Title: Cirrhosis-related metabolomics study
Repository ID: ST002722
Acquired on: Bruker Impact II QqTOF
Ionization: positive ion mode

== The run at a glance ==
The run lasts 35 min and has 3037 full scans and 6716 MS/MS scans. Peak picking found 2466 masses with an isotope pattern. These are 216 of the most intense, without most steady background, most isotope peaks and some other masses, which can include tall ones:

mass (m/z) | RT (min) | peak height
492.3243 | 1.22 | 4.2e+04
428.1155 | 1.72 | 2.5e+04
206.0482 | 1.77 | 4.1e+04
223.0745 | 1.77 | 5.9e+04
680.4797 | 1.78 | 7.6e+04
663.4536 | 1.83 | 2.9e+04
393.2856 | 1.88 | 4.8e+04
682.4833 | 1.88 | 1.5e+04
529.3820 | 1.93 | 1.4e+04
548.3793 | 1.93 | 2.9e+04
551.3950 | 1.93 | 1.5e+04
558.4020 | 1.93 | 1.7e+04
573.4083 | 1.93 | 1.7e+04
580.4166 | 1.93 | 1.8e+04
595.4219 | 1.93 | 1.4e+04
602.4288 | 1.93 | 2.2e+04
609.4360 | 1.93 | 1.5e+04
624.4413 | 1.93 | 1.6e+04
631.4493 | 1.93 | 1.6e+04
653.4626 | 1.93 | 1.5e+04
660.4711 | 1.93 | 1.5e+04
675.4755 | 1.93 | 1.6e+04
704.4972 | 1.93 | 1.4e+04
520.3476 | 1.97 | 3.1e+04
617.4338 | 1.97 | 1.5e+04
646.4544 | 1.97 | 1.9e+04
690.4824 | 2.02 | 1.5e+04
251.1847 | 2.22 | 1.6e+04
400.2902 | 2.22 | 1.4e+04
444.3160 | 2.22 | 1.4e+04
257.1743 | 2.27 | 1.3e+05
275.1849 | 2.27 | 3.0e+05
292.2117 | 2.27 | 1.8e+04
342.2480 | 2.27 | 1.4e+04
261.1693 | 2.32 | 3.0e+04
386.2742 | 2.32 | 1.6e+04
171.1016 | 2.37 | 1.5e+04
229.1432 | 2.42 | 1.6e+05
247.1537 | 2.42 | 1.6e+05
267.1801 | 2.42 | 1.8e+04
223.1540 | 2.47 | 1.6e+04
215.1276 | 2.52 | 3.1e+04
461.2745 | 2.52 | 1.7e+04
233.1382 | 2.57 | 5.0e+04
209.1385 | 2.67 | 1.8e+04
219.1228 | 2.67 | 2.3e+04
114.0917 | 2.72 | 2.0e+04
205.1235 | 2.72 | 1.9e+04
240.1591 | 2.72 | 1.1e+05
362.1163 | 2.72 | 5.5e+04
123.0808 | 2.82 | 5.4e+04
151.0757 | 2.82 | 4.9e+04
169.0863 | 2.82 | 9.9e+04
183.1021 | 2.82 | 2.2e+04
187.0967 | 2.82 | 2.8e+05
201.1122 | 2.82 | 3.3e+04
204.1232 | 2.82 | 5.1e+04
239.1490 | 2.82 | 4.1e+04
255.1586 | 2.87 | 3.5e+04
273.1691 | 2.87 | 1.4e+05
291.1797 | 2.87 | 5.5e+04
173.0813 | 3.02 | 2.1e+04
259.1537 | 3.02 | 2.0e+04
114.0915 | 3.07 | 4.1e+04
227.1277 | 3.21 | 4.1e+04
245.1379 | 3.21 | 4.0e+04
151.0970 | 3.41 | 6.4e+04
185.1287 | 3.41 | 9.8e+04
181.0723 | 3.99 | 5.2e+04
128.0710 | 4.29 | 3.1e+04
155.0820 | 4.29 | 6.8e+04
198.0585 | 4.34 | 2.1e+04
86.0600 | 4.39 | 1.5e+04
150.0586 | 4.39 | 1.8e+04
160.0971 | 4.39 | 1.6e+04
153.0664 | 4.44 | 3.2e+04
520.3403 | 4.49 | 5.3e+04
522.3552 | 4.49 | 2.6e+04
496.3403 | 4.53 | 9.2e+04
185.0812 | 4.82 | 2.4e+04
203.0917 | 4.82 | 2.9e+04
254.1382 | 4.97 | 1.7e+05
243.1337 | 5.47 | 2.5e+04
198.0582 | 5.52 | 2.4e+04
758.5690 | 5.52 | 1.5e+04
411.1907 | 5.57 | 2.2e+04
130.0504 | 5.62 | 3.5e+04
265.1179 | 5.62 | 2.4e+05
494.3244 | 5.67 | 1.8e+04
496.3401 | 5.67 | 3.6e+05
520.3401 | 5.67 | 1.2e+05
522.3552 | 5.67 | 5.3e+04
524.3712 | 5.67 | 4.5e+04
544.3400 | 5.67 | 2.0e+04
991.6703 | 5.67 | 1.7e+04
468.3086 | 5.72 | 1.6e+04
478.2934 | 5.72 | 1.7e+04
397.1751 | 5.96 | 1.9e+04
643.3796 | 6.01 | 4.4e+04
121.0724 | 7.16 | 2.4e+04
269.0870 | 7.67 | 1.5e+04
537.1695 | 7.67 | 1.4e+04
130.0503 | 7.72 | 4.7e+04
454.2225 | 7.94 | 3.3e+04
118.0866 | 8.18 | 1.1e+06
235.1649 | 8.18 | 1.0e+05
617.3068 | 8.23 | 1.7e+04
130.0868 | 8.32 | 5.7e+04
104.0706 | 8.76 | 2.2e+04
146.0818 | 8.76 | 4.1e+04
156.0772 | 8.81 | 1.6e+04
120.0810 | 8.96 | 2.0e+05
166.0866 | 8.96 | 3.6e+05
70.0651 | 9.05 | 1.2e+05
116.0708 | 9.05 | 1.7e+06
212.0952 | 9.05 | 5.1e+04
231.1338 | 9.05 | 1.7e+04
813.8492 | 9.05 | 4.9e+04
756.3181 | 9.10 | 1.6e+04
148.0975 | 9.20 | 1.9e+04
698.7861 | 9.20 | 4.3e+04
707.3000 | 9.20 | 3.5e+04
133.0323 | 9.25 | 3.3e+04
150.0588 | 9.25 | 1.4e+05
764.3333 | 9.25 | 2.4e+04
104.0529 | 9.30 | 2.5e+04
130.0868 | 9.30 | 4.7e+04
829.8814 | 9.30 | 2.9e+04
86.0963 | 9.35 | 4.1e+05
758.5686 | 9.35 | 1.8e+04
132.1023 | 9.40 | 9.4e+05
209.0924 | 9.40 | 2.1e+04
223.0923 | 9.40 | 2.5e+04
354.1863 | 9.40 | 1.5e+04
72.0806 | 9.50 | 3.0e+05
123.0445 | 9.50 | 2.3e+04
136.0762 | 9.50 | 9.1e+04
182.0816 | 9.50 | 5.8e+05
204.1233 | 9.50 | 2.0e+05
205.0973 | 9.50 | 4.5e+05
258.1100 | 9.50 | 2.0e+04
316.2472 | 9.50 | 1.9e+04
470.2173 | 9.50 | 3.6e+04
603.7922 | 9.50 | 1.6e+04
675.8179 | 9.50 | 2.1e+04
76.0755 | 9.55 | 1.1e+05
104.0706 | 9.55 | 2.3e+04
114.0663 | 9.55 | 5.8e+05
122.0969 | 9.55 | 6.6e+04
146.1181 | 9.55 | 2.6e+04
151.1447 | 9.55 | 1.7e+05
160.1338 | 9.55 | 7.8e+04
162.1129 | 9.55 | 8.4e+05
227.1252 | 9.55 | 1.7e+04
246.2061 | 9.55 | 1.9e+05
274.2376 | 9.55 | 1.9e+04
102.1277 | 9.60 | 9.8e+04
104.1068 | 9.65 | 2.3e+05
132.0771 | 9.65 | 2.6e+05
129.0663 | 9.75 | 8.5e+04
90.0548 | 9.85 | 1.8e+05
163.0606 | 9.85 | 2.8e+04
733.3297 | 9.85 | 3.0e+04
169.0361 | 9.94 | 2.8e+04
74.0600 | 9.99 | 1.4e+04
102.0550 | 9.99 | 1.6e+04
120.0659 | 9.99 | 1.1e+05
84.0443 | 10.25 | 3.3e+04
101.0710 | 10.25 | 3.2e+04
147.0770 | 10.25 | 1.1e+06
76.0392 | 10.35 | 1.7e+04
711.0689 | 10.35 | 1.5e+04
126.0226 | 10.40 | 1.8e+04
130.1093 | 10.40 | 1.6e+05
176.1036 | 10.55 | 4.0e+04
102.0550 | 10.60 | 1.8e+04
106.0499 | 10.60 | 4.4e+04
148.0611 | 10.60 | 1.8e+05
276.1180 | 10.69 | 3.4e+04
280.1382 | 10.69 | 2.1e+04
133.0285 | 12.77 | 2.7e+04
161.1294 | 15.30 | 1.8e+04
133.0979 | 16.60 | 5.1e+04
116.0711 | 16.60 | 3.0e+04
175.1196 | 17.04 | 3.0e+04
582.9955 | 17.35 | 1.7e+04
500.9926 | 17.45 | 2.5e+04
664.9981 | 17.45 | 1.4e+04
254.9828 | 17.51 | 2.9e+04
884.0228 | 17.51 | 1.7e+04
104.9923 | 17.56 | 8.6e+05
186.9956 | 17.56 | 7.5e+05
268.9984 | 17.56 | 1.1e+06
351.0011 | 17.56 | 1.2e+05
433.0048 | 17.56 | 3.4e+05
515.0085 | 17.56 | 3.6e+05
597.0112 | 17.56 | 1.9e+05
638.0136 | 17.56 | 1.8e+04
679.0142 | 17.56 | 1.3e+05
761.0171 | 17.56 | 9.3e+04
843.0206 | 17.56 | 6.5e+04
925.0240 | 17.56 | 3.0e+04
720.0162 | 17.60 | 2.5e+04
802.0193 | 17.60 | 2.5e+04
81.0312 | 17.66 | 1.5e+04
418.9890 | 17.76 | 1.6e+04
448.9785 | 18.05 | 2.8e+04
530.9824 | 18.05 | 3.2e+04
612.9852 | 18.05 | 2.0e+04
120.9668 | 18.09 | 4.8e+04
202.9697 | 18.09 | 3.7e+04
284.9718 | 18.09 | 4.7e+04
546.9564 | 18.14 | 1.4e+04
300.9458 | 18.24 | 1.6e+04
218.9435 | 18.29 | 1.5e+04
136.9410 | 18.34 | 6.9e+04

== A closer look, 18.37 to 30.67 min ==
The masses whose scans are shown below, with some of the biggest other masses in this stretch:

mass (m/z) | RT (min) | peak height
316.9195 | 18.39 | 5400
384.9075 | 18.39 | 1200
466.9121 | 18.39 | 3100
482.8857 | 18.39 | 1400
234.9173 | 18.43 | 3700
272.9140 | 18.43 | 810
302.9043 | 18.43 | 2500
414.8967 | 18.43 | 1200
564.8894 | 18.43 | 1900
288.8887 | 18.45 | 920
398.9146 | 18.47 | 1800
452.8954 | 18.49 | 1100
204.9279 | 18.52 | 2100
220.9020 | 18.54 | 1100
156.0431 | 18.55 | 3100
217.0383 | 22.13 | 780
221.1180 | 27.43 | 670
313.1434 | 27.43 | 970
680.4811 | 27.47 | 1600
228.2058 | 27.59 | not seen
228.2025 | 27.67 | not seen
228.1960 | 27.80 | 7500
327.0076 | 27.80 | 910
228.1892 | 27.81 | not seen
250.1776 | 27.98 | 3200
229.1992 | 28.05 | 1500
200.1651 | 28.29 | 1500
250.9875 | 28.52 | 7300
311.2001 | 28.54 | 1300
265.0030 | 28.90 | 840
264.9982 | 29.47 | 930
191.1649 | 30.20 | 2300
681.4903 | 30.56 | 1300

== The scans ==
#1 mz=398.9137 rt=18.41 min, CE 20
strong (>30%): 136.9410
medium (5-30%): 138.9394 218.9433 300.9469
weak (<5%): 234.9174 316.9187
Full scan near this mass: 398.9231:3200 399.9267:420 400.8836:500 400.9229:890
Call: Reads as inorganic or metal-containing ion.

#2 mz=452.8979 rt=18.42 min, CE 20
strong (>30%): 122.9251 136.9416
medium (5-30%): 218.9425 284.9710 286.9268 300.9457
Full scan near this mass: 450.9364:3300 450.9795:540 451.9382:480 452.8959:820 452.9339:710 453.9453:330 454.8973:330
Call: Reads as inorganic or metal-containing ion.

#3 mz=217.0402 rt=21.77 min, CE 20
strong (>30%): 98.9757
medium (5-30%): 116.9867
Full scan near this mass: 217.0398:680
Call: Reads as inorganic or metal-containing ion. A better scan would help confirm this.

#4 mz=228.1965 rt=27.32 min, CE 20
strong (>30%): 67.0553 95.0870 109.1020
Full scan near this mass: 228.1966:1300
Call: The ion is C13H26NO2+.
Assigned peaks: 67.0553 = C5H7+; 95.0870 = C7H11+; 109.1020 = C8H13+

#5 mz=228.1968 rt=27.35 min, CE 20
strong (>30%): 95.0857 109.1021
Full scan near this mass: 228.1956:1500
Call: The ion is C13H26NO2+. A better scan would help confirm this.
Assigned peaks: 95.0857 = C7H11+; 109.1021 = C8H13+

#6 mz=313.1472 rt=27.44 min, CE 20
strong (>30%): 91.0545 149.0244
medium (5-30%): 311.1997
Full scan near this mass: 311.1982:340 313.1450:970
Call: [M+H]+ of C19H20O4; probably Benzyl butyl phthalate, CCCCOC(=O)c1ccccc1C(=O)OCc1ccccc1 or a near isomer. Likely class: Benzene and substituted derivatives.
Candidates for C19H20O4 [M+H]+, with the chance of each: Benzyl butyl phthalate, CCCCOC(=O)c1ccccc1C(=O)OCc1ccccc1: 45%; other: 55%
Assigned peaks: 91.0545 = C7H7+; 149.0244 = C8H5O3+

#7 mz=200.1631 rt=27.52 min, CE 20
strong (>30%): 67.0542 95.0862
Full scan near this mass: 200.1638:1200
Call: The ion is C11H22NO2+. A better scan would help confirm this.
Assigned peaks: 67.0542 = C5H7+; 95.0862 = C7H11+

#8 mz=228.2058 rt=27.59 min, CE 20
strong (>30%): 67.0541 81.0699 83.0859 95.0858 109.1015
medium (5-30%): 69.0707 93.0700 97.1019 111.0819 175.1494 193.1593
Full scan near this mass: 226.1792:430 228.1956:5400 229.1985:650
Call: Low-mass fragments fit 97.1019 C7H13+, 83.0859 C6H11+, 69.0707 C5H9+. Formula candidates: C12H26N3O+, score 0.45.

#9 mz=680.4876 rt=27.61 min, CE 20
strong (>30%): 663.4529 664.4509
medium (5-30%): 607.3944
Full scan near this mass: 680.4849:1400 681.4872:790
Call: Best ion formula, uncertain: C42H67NO4P+.
Assigned peaks: 607.3944 = C38H56O4P+ (C4H11N lost); 663.4529 = C42H64O4P+ (NH3 lost); 664.4509 = C41H63NO4P+ (CH4 lost)

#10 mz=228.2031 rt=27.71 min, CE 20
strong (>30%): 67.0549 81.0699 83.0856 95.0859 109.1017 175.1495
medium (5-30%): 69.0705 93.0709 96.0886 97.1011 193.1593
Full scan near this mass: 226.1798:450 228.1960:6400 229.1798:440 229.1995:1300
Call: Not annotated.

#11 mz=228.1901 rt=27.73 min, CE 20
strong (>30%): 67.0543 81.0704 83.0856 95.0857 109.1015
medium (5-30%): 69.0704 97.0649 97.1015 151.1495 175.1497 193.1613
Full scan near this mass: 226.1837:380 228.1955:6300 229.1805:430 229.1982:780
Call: Unassigned.

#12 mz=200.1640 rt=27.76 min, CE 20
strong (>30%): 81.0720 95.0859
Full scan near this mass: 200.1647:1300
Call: The ion is C11H22NO2+. A better scan would help confirm this.
Assigned peaks: 95.0859 = C7H11+

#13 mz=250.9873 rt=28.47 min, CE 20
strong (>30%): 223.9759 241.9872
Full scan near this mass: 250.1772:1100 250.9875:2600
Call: Reads as inorganic or metal-containing ion.

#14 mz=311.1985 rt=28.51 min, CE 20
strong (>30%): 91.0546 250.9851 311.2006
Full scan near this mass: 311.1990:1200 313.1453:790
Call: The ion is C21H27O2+. A better scan would help confirm this.
Assigned peaks: 91.0546 = C7H7+; 311.2006 = C21H27O2+ precursor

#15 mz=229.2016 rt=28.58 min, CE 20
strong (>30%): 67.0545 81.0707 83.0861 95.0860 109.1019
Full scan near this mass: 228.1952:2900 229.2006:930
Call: Best ion formula, uncertain: C13H26NO2+. The selected precursor is its M+1 isotope peak.

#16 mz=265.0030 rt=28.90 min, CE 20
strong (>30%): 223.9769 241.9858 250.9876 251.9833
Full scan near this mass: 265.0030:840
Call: Reads as inorganic or metal-containing ion.

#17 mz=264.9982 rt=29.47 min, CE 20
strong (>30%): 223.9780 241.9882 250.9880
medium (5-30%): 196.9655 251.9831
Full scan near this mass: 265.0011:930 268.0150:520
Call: Reads as inorganic or metal-containing ion.

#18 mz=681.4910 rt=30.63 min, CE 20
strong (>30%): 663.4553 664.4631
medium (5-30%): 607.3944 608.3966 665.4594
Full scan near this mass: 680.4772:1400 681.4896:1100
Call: Losses from the precursor: NH3 to 664.4631. Formula candidates: C34H69N2O11+, score 0.12; C47H61N4+, score 0.10.

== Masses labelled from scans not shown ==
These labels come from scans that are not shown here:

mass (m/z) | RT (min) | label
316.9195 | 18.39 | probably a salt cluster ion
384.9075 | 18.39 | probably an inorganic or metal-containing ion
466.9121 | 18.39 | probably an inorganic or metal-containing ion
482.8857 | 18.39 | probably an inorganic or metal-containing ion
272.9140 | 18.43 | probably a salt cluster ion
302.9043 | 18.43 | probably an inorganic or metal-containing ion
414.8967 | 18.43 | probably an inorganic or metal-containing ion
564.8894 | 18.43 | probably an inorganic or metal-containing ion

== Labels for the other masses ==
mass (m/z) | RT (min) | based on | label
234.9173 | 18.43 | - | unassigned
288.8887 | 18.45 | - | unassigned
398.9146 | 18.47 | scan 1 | probably an inorganic or metal-containing ion
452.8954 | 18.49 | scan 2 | probably an inorganic or metal-containing ion
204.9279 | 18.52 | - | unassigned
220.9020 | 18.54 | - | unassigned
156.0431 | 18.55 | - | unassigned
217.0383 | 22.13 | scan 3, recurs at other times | probably an inorganic or metal-containing ion (perhaps background, or a peak's tail)
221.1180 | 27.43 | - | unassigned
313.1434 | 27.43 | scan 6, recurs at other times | likely Benzyl butyl phthalate or an isomer, C19H20O4 [M+H]+, usually a lab contaminant (perhaps background, or a peak's tail)
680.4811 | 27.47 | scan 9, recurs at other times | tentatively C42H67NO4P+ (perhaps background, or a peak's tail)
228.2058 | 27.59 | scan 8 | unassigned
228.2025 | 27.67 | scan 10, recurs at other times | unassigned (perhaps background, or a peak's tail)
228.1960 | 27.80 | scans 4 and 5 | C13H26NO2+
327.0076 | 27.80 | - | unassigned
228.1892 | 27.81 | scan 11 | unassigned
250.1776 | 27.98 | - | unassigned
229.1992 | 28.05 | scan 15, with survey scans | probably an isotope peak of 228.1960
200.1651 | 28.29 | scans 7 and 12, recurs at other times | probably C11H22NO2+ (perhaps background, or a peak's tail)
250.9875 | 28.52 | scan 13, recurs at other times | probably an inorganic or metal-containing ion (perhaps background, or a peak's tail)
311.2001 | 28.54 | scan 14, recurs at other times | probably C21H27O2+ (perhaps background, or a peak's tail)
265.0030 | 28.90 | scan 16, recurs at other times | probably an inorganic or metal-containing ion (perhaps background, or a peak's tail)
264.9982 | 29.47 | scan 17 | probably an inorganic or metal-containing ion
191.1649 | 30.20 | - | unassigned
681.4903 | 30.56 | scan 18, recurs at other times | unassigned (perhaps background, or a peak's tail)